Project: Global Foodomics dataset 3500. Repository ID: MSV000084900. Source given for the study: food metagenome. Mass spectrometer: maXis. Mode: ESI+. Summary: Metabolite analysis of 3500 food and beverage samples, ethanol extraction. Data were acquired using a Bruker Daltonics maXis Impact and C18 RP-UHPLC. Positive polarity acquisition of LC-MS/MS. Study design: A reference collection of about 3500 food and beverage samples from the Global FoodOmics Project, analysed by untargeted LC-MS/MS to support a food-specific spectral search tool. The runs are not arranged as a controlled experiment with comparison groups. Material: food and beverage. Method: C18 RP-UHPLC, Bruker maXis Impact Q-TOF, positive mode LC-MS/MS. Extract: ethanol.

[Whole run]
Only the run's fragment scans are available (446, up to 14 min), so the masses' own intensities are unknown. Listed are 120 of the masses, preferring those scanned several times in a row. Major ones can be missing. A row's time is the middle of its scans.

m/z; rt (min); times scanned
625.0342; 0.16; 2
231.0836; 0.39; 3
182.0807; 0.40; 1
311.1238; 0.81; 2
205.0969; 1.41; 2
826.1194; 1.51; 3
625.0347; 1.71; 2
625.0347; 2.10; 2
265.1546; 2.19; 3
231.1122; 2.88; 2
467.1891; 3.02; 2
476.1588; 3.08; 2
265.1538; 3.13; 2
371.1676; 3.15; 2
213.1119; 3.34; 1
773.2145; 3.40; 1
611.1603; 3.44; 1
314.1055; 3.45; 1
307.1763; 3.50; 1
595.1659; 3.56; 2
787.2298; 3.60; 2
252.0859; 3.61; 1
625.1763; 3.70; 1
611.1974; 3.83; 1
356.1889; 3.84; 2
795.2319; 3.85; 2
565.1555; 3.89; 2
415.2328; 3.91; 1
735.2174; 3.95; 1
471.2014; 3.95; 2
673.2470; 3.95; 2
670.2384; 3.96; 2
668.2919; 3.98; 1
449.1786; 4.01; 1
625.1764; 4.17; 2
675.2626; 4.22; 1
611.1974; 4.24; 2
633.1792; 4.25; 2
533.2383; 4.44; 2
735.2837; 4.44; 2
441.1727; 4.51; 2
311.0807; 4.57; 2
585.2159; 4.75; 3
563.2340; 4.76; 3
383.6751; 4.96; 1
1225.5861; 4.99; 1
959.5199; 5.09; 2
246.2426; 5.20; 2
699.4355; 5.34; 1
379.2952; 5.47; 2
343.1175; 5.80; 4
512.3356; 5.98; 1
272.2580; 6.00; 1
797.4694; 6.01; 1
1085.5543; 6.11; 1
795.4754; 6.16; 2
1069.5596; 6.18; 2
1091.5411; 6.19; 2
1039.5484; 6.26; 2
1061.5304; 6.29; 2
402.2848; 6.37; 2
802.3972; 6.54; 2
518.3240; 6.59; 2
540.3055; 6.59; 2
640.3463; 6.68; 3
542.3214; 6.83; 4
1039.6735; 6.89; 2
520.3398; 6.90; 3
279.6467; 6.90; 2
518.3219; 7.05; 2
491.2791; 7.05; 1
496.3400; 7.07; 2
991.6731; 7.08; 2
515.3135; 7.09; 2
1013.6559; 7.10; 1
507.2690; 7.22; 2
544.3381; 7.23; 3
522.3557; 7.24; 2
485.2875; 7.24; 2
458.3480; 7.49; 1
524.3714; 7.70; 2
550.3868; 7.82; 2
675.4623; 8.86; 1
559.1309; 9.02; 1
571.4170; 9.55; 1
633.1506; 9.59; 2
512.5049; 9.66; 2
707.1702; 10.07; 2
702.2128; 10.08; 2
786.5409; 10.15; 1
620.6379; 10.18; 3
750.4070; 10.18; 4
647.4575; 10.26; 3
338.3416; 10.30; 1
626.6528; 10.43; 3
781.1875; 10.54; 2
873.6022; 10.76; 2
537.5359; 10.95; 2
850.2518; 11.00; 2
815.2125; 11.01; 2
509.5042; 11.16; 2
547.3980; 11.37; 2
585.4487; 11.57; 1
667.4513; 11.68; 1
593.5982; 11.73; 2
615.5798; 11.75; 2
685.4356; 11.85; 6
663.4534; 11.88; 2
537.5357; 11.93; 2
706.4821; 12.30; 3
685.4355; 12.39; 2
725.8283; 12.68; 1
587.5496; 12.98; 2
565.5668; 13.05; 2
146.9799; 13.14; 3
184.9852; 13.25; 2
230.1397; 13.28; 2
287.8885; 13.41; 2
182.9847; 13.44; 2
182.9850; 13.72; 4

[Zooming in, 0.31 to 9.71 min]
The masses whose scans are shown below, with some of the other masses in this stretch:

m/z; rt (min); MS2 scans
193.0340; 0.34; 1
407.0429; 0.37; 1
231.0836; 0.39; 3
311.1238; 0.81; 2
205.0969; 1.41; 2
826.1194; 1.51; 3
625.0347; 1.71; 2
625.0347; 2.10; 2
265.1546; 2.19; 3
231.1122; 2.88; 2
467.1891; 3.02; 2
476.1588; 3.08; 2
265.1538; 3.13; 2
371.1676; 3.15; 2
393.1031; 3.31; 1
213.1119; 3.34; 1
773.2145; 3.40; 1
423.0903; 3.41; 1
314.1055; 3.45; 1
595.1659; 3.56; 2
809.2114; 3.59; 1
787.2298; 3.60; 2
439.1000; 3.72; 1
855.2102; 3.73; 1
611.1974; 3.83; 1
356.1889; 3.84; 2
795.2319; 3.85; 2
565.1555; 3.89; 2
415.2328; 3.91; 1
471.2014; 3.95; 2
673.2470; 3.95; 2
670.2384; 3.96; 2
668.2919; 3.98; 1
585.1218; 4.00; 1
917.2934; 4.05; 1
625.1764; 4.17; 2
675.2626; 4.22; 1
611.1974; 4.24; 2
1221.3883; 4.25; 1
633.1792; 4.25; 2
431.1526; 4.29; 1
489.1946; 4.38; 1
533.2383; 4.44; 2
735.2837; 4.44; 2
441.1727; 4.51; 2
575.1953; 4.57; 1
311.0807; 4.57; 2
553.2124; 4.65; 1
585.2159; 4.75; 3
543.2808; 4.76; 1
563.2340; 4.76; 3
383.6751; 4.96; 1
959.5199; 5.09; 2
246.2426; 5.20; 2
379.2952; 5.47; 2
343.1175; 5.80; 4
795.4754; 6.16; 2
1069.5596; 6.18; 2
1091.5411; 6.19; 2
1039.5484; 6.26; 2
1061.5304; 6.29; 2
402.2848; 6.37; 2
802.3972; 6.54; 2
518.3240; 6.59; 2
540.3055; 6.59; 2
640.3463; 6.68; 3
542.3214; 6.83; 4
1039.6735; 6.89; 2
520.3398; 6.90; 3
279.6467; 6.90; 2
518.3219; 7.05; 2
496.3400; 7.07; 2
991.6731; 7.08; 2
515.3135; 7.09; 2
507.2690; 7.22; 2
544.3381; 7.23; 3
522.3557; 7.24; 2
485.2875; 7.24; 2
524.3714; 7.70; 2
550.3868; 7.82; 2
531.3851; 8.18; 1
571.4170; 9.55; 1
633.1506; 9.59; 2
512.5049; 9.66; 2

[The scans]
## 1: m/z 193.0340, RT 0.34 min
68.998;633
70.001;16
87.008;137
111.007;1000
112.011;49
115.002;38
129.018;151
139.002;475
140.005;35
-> Citric acid, C6H8O7, [M+H]+, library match (level 2). SMILES O=C(O)CC(O)(CC(=O)O)C(=O)O. Belongs to Carboxylic acids and derivatives.
Peak assignments: 129.018 = C5H5O4+ (CH2O2 + H2O lost); 115.002 = C4H3O4+ (C2H6O3 lost); 111.007 = C5H3O3+; 87.008 = C3H3O3+; 68.998 = C3HO2+

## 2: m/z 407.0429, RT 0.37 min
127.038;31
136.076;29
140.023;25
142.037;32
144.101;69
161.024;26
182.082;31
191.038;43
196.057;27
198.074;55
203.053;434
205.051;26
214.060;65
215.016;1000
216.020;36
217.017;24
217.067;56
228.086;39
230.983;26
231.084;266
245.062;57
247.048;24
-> Appears at about the same time as scan 1, and the two masses fit one molecule, C6H8O7, as [M+H]+ there and [2M+Na]+ here. [2M+Na]+ of C6H8O7, probably Citric acid, O=C(O)CC(O)(CC(=O)O)C(=O)O. (p = 0.79). Likely class: Carboxylic acids and derivatives. This ion alone may not settle the call.
Peak assignments: 245.062 = C8H14NaO7+; 215.016 = C6H8NaO7+; 203.053 = C6H12NaO6+

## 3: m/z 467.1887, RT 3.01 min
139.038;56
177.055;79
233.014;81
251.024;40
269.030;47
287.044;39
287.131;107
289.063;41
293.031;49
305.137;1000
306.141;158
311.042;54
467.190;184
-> Likely formula C21H32O10 ([M+Na]+, ion C21H32NaO10+). A better scan would help confirm this. (p = 0.92).
Peak assignments: 467.190 = C21H32NaO10+ precursor; 269.030 = C11H9O8+; 177.055 = C10H9O3+; 139.038 = C7H7O3+

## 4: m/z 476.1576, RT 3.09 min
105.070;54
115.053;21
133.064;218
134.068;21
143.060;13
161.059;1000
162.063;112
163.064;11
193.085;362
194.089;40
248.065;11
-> Best ion formula, uncertain: C20H30NO10S+. (p = 0.69).
Peak assignments: 193.085 = C11H13O3+; 161.059 = C10H9O2+; 133.064 = C9H9O+; 105.070 = C8H9+

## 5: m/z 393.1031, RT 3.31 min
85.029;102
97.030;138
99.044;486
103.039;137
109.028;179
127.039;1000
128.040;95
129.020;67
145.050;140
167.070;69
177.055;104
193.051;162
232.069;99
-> Ion formula C15H21O12+; adduct and structure open. (p = 0.98).
Peak assignments: 177.055 = C10H9O3+; 167.070 = C9H11O3+; 145.050 = C6H9O4+; 127.039 = C6H7O3+; 109.028 = C6H5O2+; 103.039 = C4H7O3+; 99.044 = C5H7O2+; 85.029 = C4H5O2+

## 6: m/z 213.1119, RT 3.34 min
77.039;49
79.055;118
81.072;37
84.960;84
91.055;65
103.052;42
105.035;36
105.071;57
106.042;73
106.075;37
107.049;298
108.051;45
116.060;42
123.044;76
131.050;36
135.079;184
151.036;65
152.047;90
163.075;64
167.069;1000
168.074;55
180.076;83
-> Likely formula C11H16O4 ([M+H]+, ion C11H17O4+). (p = 0.97). Likely class: Phenols.
Peak assignments: 167.069 = C9H11O3+ (C2H6O lost); 163.075 = C10H11O2+; 123.044 = C7H7O2+ (C4H10O2 lost); 107.049 = C7H7O+; 105.071 = C8H9+; 91.055 = C7H7+; 79.055 = C6H7+; 77.039 = C6H5+

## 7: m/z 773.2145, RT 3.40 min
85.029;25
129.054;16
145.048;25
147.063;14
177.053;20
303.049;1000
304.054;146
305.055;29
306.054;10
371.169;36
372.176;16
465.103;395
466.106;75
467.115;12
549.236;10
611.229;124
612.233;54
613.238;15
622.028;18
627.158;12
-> quercetin-3-O-glc-1-3-rham-1-6-glucoside, C33H40O21, [M+H]+, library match (level 2). SMILES c12cc(O)cc(O)c1c(=O)c(OC1OC(COC3OC(C)C(O)C(OC4OC(CO)C(O)C(O)C4O)C3O)C(O)C(O)C1O)c(-c1ccc(O)c(O)c1)o2 Ambiguous: CC1OC(OCC2OC(Oc3c(-c4ccc(O)c(O)c4)oc4cc(OC5OC(CO)C(O)C(O)C5O)cc(O)c4c3=O)C(O)C(O)C2O)C(O)C(O)C1O fits too. (Phenylpropanoids and polyketides > Flavonoids).
Peak assignments: 467.115 = C21H23O12+; 465.103 = C21H21O12+; 303.049 = C15H11O7+

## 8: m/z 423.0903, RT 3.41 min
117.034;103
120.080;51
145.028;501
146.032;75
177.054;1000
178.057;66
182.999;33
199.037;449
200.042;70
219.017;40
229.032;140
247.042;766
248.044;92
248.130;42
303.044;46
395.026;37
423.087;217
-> Likely formula C17H20O11 ([M+Na]+, ion C17H20NaO11+). (p = 0.96).
Peak assignments: 423.087 = C17H20NaO11+ precursor; 247.042 = C7H12NaO8+; 229.032 = C7H10NaO7+; 177.054 = C10H9O3+; 145.028 = C9H5O2+
Possible structures for C17H20O11 [M+Na]+ (probability): 13% COc1cc(C=CC(=O)OC(C(=O)O)C(O)C(OC)C(O)C(=O)O)ccc1O; 87% none of these

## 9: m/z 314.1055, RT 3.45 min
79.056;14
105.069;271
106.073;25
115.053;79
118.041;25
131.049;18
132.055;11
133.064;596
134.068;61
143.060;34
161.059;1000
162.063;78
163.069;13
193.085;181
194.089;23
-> Ion formula C14H20NO5S+; adduct and structure open. (p = 0.99).
Peak assignments: 193.085 = C11H13O3+; 161.059 = C10H9O2+; 133.064 = C9H9O+; 105.069 = C8H9+

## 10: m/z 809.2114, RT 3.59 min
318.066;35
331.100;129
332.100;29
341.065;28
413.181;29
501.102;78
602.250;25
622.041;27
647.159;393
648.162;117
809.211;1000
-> [M+Na]+ of C34H42O21; a weak lead is COc1ccc(-c2oc3cc(OC4OC(CO)C(O)C(O)C4O)cc(O)c3c(=O)c2OC2OC(COC3OC(C)C(O)C(O)C3O)C(O)C(O)C2O)cc1O or something close to it. (p = 0.52). Likely class: Flavonoids.
Peak assignments: 809.211 = C34H42NaO21+ precursor; 501.102 = C24H21O12+; 413.181 = C20H29O9+; 341.065 = C18H13O7+; 331.100 = C12H20NaO9+
Possible structures for C34H42O21 [M+Na]+ (probability): 37% COc1ccc(-c2oc3cc(OC4OC(CO)C(O)C(O)C4O)cc(O)c3c(=O)c2OC2OC(COC3OC(C)C(O)C(O)C3O)C(O)C(O)C2O)cc1O; 15% COc1cc(-c2oc3cc(OC4OC(CO)C(O)C(O)C4O)cc(O)c3c(=O)c2OC2OC(COC3OC(C)C(O)C(O)C3O)C(O)C(O)C2O)ccc1O; 11% COc1cc(-c2oc3cc(OC4OC(COC5OC(C)C(O)C(O)C5O)C(O)C(O)C4O)cc(O)c3c(=O)c2OC2OC(CO)C(O)C(O)C2O)ccc1O; 37% none of these

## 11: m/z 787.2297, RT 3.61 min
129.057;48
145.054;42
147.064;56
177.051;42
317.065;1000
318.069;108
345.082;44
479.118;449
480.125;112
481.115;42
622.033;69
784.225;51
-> Elutes with scan 10, and together they fit one molecule, C34H42O21, as [M+Na]+ there and [M+H]+ here. So this ion is probably C34H43O21+.
Peak assignments: 480.125 = C22H24O12+•; 479.118 = C22H23O12+; 345.082 = C14H17O10+; 317.065 = C16H13O7+; 147.064 = C6H11O4+
Possible structures (probability): 12% COc1cc(-c2oc3cc(OC4OC(COC5OC(C)C(O)C(O)C5O)C(O)C(O)C4O)cc(O)c3c(=O)c2OC2OC(CO)C(O)C(O)C2O)ccc1O as [M+H]+; 8% COc1cc(-c2oc3cc(OC4OC(CO)C(O)C(O)C4O)cc(O)c3c(=O)c2OC2OC(COC3OC(C)C(O)C(O)C3O)C(O)C(O)C2O)ccc1O as [M+H]+; 7% COc1ccc(-c2oc3cc(OC4OC(CO)C(O)C(O)C4O)cc(O)c3c(=O)c2OC2OC(COC3OC(C)C(O)C(O)C3O)C(O)C(O)C2O)cc1O as [M+H]+; 7% COc1cc(-c2[o+]c3cc(O)cc(OC4OC(CO)C(O)C(O)C4O)c3cc2OC2OC(COC3OC(C)C(O)C(O)C3O)C(O)C(O)C2O)cc(O)c1O as [M]+; 66% none of these

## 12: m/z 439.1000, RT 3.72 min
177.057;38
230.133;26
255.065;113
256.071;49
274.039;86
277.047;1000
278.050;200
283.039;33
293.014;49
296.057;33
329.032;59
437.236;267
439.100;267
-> Likely formula C21H20O9 ([M+Na]+, ion C21H20NaO9+). (p = 0.99).
Peak assignments: 439.100 = C21H20NaO9+ precursor; 277.047 = C15H10NaO4+; 255.065 = C15H11O4+

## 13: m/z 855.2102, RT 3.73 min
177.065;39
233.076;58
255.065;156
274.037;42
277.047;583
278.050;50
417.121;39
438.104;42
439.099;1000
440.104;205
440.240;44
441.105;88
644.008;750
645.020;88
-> Appears at about the same time as scan 12, and together they fit one molecule, C21H20O9, as [M+Na]+ there and [2M+Na]+ here. The ion is then C42H40NaO18+.
Peak assignments: 439.099 = C21H20NaO9+; 277.047 = C15H10NaO4+; 255.065 = C15H11O4+

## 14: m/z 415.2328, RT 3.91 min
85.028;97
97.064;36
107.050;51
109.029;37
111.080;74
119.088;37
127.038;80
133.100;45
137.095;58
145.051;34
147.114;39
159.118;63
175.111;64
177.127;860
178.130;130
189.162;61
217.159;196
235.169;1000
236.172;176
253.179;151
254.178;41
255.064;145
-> Likely formula C21H34O8 ([M+H]+, ion C21H35O8+). (p = 0.98). Likely class: Prenol lipids.
Peak assignments: 253.179 = C15H25O3+; 235.169 = C15H23O2+; 217.159 = C15H21O+; 177.127 = C12H17O+; 175.111 = C12H15O+; 137.095 = C9H13O+; 133.100 = C10H13+; 127.038 = C6H7O3+; 111.080 = C7H11O+; 107.050 = C7H7O+; 85.028 = C4H5O2+

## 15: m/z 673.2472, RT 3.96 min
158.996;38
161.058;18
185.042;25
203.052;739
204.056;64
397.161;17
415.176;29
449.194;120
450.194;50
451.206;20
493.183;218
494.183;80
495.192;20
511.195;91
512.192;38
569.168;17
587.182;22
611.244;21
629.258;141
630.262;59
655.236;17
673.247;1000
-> [M+Na]+ of C32H42O14; a weak lead is CC1(C)OC2CC(=O)OCC23C1CC(=O)C1(C)C3CCC(C)(C(OC2OC(CO)C(O)C(O)C2O)c2ccoc2)C12OC2C(=O)O or something close to it. (p = 0.56). Likely class: Prenol lipids.
Peak assignments: 673.247 = C32H42NaO14+ precursor; 629.258 = C31H42NaO12+ (CO2 lost); 511.195 = C28H31O9+; 493.183 = C26H30NaO8+; 203.052 = C6H12NaO6+

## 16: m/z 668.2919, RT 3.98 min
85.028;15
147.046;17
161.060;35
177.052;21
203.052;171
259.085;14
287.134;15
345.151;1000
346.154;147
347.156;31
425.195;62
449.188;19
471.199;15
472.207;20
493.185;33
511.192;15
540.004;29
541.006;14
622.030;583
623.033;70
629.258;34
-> Elutes with scan 15, and the two masses fit one molecule, C32H42O14, as [M+Na]+ there and [M+NH4]+ here. That would make the ion C32H46NO14+.
Peak assignments: 425.195 = C25H29O6+; 345.151 = C26H19N+•

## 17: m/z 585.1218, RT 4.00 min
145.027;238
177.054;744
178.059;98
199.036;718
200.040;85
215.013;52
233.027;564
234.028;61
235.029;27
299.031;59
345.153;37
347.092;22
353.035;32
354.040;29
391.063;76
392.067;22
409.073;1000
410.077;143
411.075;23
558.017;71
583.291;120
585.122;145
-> Likely formula C26H26O14 ([M+Na]+, ion C26H26NaO14+). (p = 0.99). Likely class: Organooxygen compounds.
Peak assignments: 585.122 = C26H26NaO14+ precursor; 409.073 = C16H18NaO11+; 391.063 = C16H16NaO10+; 233.027 = C6H10NaO8+; 199.036 = C10H8NaO3+; 177.054 = C10H9O3+; 145.027 = C9H5O2+
Possible structures for C26H26O14 [M+Na]+ (probability): 24% COc1cc(C=CC(=O)OC(C(=O)O)C(O)C(OC(=O)C=Cc2ccc(O)c(OC)c2)C(O)C(=O)O)ccc1O; 14% COc1cc(C=CC(=O)OC(C(=O)O)C(O)C(O)C(OC(=O)C=Cc2ccc(O)c(OC)c2)C(=O)O)ccc1O (in silico); 62% none of these

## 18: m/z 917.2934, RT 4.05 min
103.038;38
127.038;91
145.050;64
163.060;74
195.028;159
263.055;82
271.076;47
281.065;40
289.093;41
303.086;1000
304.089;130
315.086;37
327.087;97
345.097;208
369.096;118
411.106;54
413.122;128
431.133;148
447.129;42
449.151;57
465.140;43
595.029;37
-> Likely formula C40H52O24 ([M+H]+, ion C40H53O24+). (p = 0.96).
Peak assignments: 465.140 = C22H25O11+; 447.129 = C22H23O10+; 431.133 = C22H23O9+; 413.122 = C22H21O8+; 411.106 = C22H19O8+; 369.096 = C20H17O7+; 345.097 = C18H17O7+; 327.087 = C18H15O6+; 303.086 = C16H15O6+; 263.055 = C13H11O6+; 195.028 = C9H7O5+; 163.060 = C6H11O5+; 145.050 = C6H9O4+; 127.038 = C6H7O3+

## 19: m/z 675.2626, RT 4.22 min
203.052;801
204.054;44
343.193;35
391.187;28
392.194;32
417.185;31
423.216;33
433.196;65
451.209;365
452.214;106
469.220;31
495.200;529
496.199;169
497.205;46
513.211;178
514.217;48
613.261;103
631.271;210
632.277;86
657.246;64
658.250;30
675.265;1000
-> Likely formula C32H44O14 ([M+Na]+, ion C32H44NaO14+). (p = 0.96).
Peak assignments: 675.265 = C32H44NaO14+ precursor; 631.271 = C31H44NaO12+ (CO2 lost); 613.261 = C31H42NaO11+ (CH2O3 lost); 513.211 = C28H33O9+; 495.200 = C26H32NaO8+; 433.196 = C25H30NaO5+; 423.216 = C26H31O5+; 203.052 = C6H12NaO6+

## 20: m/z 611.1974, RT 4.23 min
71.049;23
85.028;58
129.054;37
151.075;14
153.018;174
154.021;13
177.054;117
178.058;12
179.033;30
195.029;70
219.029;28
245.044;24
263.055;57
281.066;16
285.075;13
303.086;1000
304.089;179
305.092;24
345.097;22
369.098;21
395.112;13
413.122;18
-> [M+H]+ of C28H34O15; a weak lead is Hesperidin, COc1ccc(C2CC(=O)c3c(O)cc(OC4OC(COC5OC(C)C(O)C(O)C5O)C(O)C(O)C4O)cc3O2)cc1O or something close to it. (p = 0.52). Likely class: Flavonoids.
Peak assignments: 303.086 = C16H15O6+; 263.055 = C13H11O6+; 195.029 = C9H7O5+; 177.054 = C10H9O3+; 153.018 = C7H5O4+; 85.028 = C4H5O2+

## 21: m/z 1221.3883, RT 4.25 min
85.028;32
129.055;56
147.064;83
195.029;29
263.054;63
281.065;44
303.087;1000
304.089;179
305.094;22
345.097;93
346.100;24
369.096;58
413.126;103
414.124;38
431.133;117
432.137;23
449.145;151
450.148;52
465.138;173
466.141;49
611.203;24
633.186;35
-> Appears at about the same time as scan 20, and the two masses fit one molecule, C28H34O15, as [M+H]+ there and [2M+H]+ here. That would make the ion C56H69O30+.
Peak assignments: 465.138 = C22H25O11+; 449.145 = C22H25O10+; 431.133 = C22H23O9+; 369.096 = C20H17O7+; 345.097 = C18H17O7+; 303.087 = C16H15O6+; 281.065 = C13H13O7+; 263.054 = C13H11O6+; 147.064 = C6H11O4+

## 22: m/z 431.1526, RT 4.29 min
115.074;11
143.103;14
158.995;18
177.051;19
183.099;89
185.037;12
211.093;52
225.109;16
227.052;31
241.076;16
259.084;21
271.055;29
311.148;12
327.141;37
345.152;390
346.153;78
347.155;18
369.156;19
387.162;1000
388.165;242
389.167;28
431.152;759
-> Likely formula C17H28O11 ([M+Na]+, ion C17H28NaO11+). (p = 0.97).
Peak assignments: 431.152 = C17H28NaO11+ precursor; 387.162 = C16H28NaO9+ (CO2 lost); 345.152 = C14H26NaO8+ (C3H2O3 lost); 211.093 = C9H16NaO4+; 183.099 = C8H16NaO3+

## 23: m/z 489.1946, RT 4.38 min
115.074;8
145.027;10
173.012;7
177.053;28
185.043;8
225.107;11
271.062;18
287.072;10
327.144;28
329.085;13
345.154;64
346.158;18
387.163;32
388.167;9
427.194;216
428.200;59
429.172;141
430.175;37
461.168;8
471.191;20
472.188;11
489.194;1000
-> Likely formula C20H34O12 ([M+Na]+, ion C20H34NaO12+). (p = 0.98). Likely class: Saccharolipids.
Peak assignments: 489.194 = C20H34NaO12+ precursor; 429.172 = C18H30NaO10+ (C2H4O2 lost); 427.194 = C19H32NaO9+ (CH2O3 lost); 345.154 = C16H25O8+; 329.085 = C12H18NaO9+; 327.144 = C16H23O7+; 287.072 = C10H16NaO8+; 177.053 = C8H10NaO3+

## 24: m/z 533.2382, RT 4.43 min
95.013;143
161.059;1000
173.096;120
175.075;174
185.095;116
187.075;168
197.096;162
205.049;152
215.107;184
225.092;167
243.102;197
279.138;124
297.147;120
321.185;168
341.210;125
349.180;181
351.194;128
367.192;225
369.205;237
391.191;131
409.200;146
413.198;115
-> Ion formula C28H37O10+; adduct and structure open. (p = 0.99).
Peak assignments: 409.200 = C25H29O5+; 391.191 = C25H27O4+; 369.205 = C23H29O4+; 351.194 = C23H27O3+; 349.180 = C23H25O3+; 341.210 = C22H29O3+; 321.185 = C22H25O2+; 297.147 = C19H21O3+; 279.138 = C19H19O2+; 243.102 = C15H15O3+; 215.107 = C14H15O2+; 205.049 = C11H9O4+; 197.096 = C14H13O+; 187.075 = C12H11O2+; 185.095 = C13H13O+; 175.075 = C11H11O2+; 173.096 = C12H13O+; 161.059 = C10H9O2+; 95.013 = C5H3O2+

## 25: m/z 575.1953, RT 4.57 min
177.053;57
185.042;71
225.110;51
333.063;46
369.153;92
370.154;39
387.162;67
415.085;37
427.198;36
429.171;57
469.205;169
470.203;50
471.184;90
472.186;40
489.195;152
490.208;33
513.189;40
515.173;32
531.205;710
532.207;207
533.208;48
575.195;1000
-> Likely formula C23H36O15 ([M+Na]+, ion C23H36NaO15+). (p = 0.97).
Peak assignments: 575.195 = C23H36NaO15+ precursor; 531.205 = C22H36NaO13+ (CO2 lost); 515.173 = C21H32NaO13+ (C2H4O2 lost); 469.205 = C21H34NaO10+; 429.171 = C18H30NaO10+; 415.085 = C15H20NaO12+; 387.162 = C16H28NaO9+; 225.110 = C10H18NaO4+; 185.042 = C6H10NaO5+; 177.053 = C8H10NaO3+

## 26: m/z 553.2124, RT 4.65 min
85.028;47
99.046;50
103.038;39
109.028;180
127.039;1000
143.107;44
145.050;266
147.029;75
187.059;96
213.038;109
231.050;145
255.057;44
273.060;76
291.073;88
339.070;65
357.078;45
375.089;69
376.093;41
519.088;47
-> Likely formula C23H36O15 ([M+H]+, ion C23H37O15+). (p = 0.97).
Peak assignments: 273.060 = C11H13O8+; 231.050 = C9H11O7+; 213.038 = C9H9O6+; 187.059 = C8H11O5+; 147.029 = C5H7O5+; 145.050 = C6H9O4+; 143.107 = C8H15O2+; 127.039 = C6H7O3+; 109.028 = C6H5O2+; 85.028 = C4H5O2+

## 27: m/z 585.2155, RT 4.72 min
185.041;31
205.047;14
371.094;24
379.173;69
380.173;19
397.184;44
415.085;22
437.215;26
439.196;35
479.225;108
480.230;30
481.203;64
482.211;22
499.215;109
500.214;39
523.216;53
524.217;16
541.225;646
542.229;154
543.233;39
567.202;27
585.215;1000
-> Likely formula C25H38O14 ([M+Na]+, ion C25H38NaO14+). (p = 0.99).
Peak assignments: 585.215 = C25H38NaO14+ precursor; 567.202 = C25H36NaO13+ (H2O lost); 541.225 = C24H38NaO12+ (CO2 lost); 523.216 = C24H36NaO11+ (CH2O3 lost); 499.215 = C22H36NaO11+ (C3H2O3 lost); 481.203 = C22H34NaO10+; 479.225 = C23H36NaO9+; 439.196 = C22H31O9+; 185.041 = C6H10NaO5+

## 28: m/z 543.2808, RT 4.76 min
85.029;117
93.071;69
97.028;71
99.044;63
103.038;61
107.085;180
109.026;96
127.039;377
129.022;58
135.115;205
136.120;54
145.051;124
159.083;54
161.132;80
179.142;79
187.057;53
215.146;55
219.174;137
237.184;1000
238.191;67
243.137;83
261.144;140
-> Ion formula C27H43O11+; adduct and structure open. (p = 0.98).
Peak assignments: 243.137 = C16H19O2+; 237.184 = C15H25O2+; 219.174 = C15H23O+; 179.142 = C12H19O+; 161.132 = C12H17+; 127.039 = C6H7O3+; 107.085 = C8H11+; 103.038 = C4H7O3+; 99.044 = C5H7O2+; 97.028 = C5H5O2+

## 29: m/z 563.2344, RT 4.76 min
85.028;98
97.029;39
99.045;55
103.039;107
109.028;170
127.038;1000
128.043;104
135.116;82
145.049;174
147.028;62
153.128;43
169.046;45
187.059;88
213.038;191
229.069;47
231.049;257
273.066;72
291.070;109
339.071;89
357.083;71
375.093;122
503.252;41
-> Elutes with scan 27, and the two masses fit one molecule, C25H38O14, as [M+Na]+ there and [M+H]+ here. So this ion is probably C25H39O14+.
Peak assignments: 291.070 = C11H15O9+; 231.049 = C9H11O7+; 213.038 = C9H9O6+; 187.059 = C8H11O5+; 153.128 = C10H17O+; 147.028 = C5H7O5+; 145.049 = C6H9O4+; 135.116 = C10H15+; 127.038 = C6H7O3+; 109.028 = C6H5O2+; 103.039 = C4H7O3+; 99.045 = C5H7O2+; 85.028 = C4H5O2+

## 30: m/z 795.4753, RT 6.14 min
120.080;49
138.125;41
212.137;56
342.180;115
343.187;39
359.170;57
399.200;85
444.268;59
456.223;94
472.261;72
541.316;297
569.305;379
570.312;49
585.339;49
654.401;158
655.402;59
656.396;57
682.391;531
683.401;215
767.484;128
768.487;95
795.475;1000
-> Likely formula C41H62N8O8 ([M+H]+, ion C41H63N8O8+). (p = 0.98). Likely class: Carboxylic acids and derivatives.
Peak assignments: 795.475 = C41H63N8O8+ precursor; 682.391 = C35H52N7O7+; 456.223 = C23H30N5O5+; 342.180 = C19H24N3O3+; 212.137 = C8H16N6O+•; 120.080 = C8H10N+
Possible structures for C41H62N8O8 [M+H]+ (probability): 20% CC(C)CC1N=C(O)C(CC(C)C)N=C(O)C(CC(C)C)N=C(O)CN=C(O)CN=C(O)C(Cc2ccccc2)N=C(O)C2CCCN2C(=O)C2CCCN2C1=O; 5% CCC(C)C1N=C(O)C(CC(C)C)N=C(O)C(CC(C)C)N=C(O)CN=C(O)CN=C(O)C(Cc2ccccc2)N=C(O)C2CCCN2C(=O)C2CCCN2C1=O (in silico); 5% CCC(C)C1N=C(O)C(CC(C)C)N=C(O)CN=C(O)CN=C(O)C(Cc2ccccc2)N=C(O)C2CCCN2C(=O)C2CCCN2C(=O)C(CC(C)C)N=C1O (in silico); 3% CCC(C)C1N=C(O)CN=C(O)CN=C(O)C(Cc2ccccc2)N=C(O)C2CCCN2C(=O)C2CCCN2C(=O)C(CC(C)C)N=C(O)C(CC(C)C)N=C1O (in silico); 67% none of these

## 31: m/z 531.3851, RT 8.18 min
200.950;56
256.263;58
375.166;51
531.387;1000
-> Best ion formula, uncertain: C27H56NaO8+. This ion alone may not settle the call.

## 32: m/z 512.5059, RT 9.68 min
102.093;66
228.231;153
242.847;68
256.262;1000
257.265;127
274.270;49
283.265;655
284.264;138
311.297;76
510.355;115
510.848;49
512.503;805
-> Best ion formula, uncertain: C32H66NO3+. A better scan would help confirm this. (p = 0.71).
Peak assignments: 512.503 = C32H66NO3+ precursor; 256.262 = C16H34NO+; 228.231 = C14H30NO+

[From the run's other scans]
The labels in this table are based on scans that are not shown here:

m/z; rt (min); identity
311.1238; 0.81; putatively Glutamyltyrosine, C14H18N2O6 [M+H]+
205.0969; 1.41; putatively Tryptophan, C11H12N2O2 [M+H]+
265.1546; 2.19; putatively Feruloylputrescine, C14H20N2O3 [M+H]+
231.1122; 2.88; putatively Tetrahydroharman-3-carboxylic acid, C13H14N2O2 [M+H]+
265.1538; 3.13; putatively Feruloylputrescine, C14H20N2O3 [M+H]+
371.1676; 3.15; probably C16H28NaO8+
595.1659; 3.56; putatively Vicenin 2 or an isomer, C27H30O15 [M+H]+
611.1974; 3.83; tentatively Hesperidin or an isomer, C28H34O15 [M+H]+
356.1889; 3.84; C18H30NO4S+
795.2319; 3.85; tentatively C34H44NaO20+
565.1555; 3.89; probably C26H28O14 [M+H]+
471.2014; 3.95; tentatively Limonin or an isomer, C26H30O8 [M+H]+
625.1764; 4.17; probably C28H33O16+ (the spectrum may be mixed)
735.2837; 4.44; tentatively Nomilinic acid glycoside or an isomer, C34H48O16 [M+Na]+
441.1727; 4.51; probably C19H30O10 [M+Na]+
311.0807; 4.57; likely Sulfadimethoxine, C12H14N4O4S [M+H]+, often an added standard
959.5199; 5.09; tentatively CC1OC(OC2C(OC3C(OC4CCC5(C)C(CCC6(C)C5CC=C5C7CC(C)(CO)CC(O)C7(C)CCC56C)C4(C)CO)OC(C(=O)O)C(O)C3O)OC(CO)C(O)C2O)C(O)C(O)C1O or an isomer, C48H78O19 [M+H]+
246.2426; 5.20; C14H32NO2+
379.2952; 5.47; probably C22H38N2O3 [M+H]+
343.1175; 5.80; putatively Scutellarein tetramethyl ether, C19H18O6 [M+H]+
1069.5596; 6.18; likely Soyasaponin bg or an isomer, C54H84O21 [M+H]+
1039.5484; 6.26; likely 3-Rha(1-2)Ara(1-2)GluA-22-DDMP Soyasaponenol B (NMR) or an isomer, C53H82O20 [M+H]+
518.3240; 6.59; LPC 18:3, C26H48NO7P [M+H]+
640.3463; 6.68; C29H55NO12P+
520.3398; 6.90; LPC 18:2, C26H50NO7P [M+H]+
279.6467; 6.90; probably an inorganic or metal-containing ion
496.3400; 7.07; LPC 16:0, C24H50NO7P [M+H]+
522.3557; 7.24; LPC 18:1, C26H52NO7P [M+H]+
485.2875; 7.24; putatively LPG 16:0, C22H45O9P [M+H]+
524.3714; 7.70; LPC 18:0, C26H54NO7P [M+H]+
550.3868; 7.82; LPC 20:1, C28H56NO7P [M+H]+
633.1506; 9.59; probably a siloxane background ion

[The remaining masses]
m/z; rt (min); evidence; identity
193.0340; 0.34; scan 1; putatively Citric acid, C6H8O7 [M+H]+
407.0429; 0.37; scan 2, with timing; probably [2M+Na]+ of the molecule that gives 193.0340 (putatively Citric acid)
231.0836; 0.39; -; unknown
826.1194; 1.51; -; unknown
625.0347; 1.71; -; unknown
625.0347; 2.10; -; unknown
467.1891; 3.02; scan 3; probably C21H32O10 [M+Na]+
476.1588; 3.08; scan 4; tentatively C20H30NO10S+
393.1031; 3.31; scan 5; C15H21O12+
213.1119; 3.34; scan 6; probably C11H16O4 [M+H]+
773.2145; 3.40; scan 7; putatively quercetin-3-O-glc-1-3-rham-1-6-glucoside or an isomer, C33H40O21 [M+H]+
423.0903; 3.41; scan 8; probably C17H20O11 [M+Na]+
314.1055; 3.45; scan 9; C14H20NO5S+
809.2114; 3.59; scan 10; tentatively COc1ccc(-c2oc3cc(OC4OC(CO)C(O)C(O)C4O)cc(O)c3c(=O)c2OC2OC(COC3OC(C)C(O)C(O)C3O)C(O)C(O)C2O)cc1O or an isomer, C34H42O21 [M+Na]+
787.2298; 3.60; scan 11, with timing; probably [M+H]+ of the molecule that gives 809.2114 (C34H42O21)
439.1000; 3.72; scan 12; probably C21H20O9 [M+Na]+
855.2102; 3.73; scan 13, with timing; probably [2M+Na]+ of the molecule that gives 439.1000 (C21H20O9)
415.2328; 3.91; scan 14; probably C21H34O8 [M+H]+
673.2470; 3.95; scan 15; tentatively CC1(C)OC2CC(=O)OCC23C1CC(=O)C1(C)C3CCC(C)(C(OC2OC(CO)C(O)C(O)C2O)c2ccoc2)C12OC2C(=O)O or an isomer, C32H42O14 [M+Na]+
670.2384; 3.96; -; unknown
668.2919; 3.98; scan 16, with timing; probably [M+NH4]+ of the molecule that gives 673.2470 (C32H42O14)
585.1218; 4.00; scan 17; probably C26H26O14 [M+Na]+
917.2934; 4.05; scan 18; probably C40H52O24 [M+H]+
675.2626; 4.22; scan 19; probably C32H44O14 [M+Na]+
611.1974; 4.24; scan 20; tentatively Hesperidin or an isomer, C28H34O15 [M+H]+
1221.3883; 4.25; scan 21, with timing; probably [2M+H]+ of the molecule that gives 611.1974 (tentatively Hesperidin or an isomer)
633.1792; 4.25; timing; probably [M+Na]+ of the molecule that gives 611.1974 (tentatively Hesperidin or an isomer)
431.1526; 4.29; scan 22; probably C17H28O11 [M+Na]+
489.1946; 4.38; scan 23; probably C20H34O12 [M+Na]+
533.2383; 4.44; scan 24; C28H37O10+
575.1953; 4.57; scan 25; probably C23H36O15 [M+Na]+
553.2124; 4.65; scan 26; probably C23H36O15 [M+H]+
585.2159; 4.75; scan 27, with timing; probably [M+Na]+ of the molecule that gives 563.2340 (C25H38O14)
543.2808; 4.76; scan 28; C27H43O11+
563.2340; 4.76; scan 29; probably C25H38O14 [M+H]+
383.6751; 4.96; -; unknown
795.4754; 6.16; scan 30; probably C41H62N8O8 [M+H]+
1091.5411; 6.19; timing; probably [M+Na]+ of the molecule that gives 1069.5596 (likely Soyasaponin bg or an isomer)
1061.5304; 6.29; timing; probably [M+Na]+ of the molecule that gives 1039.5484 (C53H82O20)
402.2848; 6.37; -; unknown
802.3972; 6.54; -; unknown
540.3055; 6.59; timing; probably [M+Na]+ of the molecule that gives 518.3240 (LPC 18:3)
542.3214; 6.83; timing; probably [M+Na]+ of the molecule that gives 520.3398 (LPC 18:2)
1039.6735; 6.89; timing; probably [2M+H]+ of the molecule that gives 520.3398 (LPC 18:2)
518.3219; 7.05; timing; probably [M+Na]+ of the molecule that gives 496.3400 (LPC 16:0)
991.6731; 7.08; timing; probably [2M+H]+ of the molecule that gives 496.3400 (LPC 16:0)
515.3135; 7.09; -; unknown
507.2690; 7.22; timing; probably [M+Na]+ of the molecule that gives 485.2875 (putatively LPG 16:0)
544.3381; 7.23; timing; probably [M+Na]+ of the molecule that gives 522.3557 (LPC 18:1)
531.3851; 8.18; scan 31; tentatively C27H56NaO8+
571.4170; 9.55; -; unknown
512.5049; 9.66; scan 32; tentatively C32H66NO3+

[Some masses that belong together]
- At 0.34 min, 2 masses probably come from one molecule, putatively Citric acid (C6H8O7): 193.0340 [M+H]+ and 407.0429 [2M+Na]+.
- At 3.59 min, 2 masses probably come from one molecule, tentatively COc1ccc(-c2oc3cc(OC4OC(CO)C(O)C(O)C4O)cc(O)c3c(=O)c2OC2OC(COC3OC(C)C(O)C(O)C3O)C(O)C(O)C2O)cc1O or an isomer (C34H42O21): 809.2114 [M+Na]+ and 787.2298 [M+H]+.
- At 3.72 min, 2 masses probably come from one molecule, C21H20O9: 439.1000 [M+Na]+ and 855.2102 [2M+Na]+.
- At 3.95 min, 2 masses probably come from one molecule, tentatively CC1(C)OC2CC(=O)OCC23C1CC(=O)C1(C)C3CCC(C)(C(OC2OC(CO)C(O)C(O)C2O)c2ccoc2)C12OC2C(=O)O or an isomer (C32H42O14): 673.2470 [M+Na]+ and 668.2919 [M+NH4]+.
- At 4.24 min, 3 masses probably come from one molecule, tentatively Hesperidin or an isomer (C28H34O15): 611.1974 [M+H]+, 633.1792 [M+Na]+ and 1221.3883 [2M+H]+.
- At 4.76 min, 2 masses probably come from one molecule, C25H38O14: 563.2340 [M+H]+ and 585.2159 [M+Na]+.
- At 6.18 min, 2 masses probably come from one molecule, likely Soyasaponin bg or an isomer (C54H84O21): 1069.5596 [M+H]+ and 1091.5411 [M+Na]+.
- At 6.26 min, 2 masses probably come from one molecule, likely 3-Rha(1-2)Ara(1-2)GluA-22-DDMP Soyasaponenol B (NMR) or an isomer (C53H82O20): 1039.5484 [M+H]+ and 1061.5304 [M+Na]+.
- At 6.59 min, 2 masses probably come from one molecule, LPC 18:3 (C26H48NO7P): 518.3240 [M+H]+ and 540.3055 [M+Na]+.
- At 6.90 min, 3 masses probably come from one molecule, LPC 18:2 (C26H50NO7P): 520.3398 [M+H]+, 542.3214 [M+Na]+ and 1039.6735 [2M+H]+.
- At 7.07 min, 3 masses probably come from one molecule, LPC 16:0 (C24H50NO7P): 496.3400 [M+H]+, 518.3219 [M+Na]+ and 991.6731 [2M+H]+.
- At 7.24 min, 2 masses probably come from one molecule, LPC 18:1 (C26H52NO7P): 522.3557 [M+H]+ and 544.3381 [M+Na]+.
- At 7.24 min, 2 masses probably come from one molecule, putatively LPG 16:0 (C22H45O9P): 485.2875 [M+H]+ and 507.2690 [M+Na]+.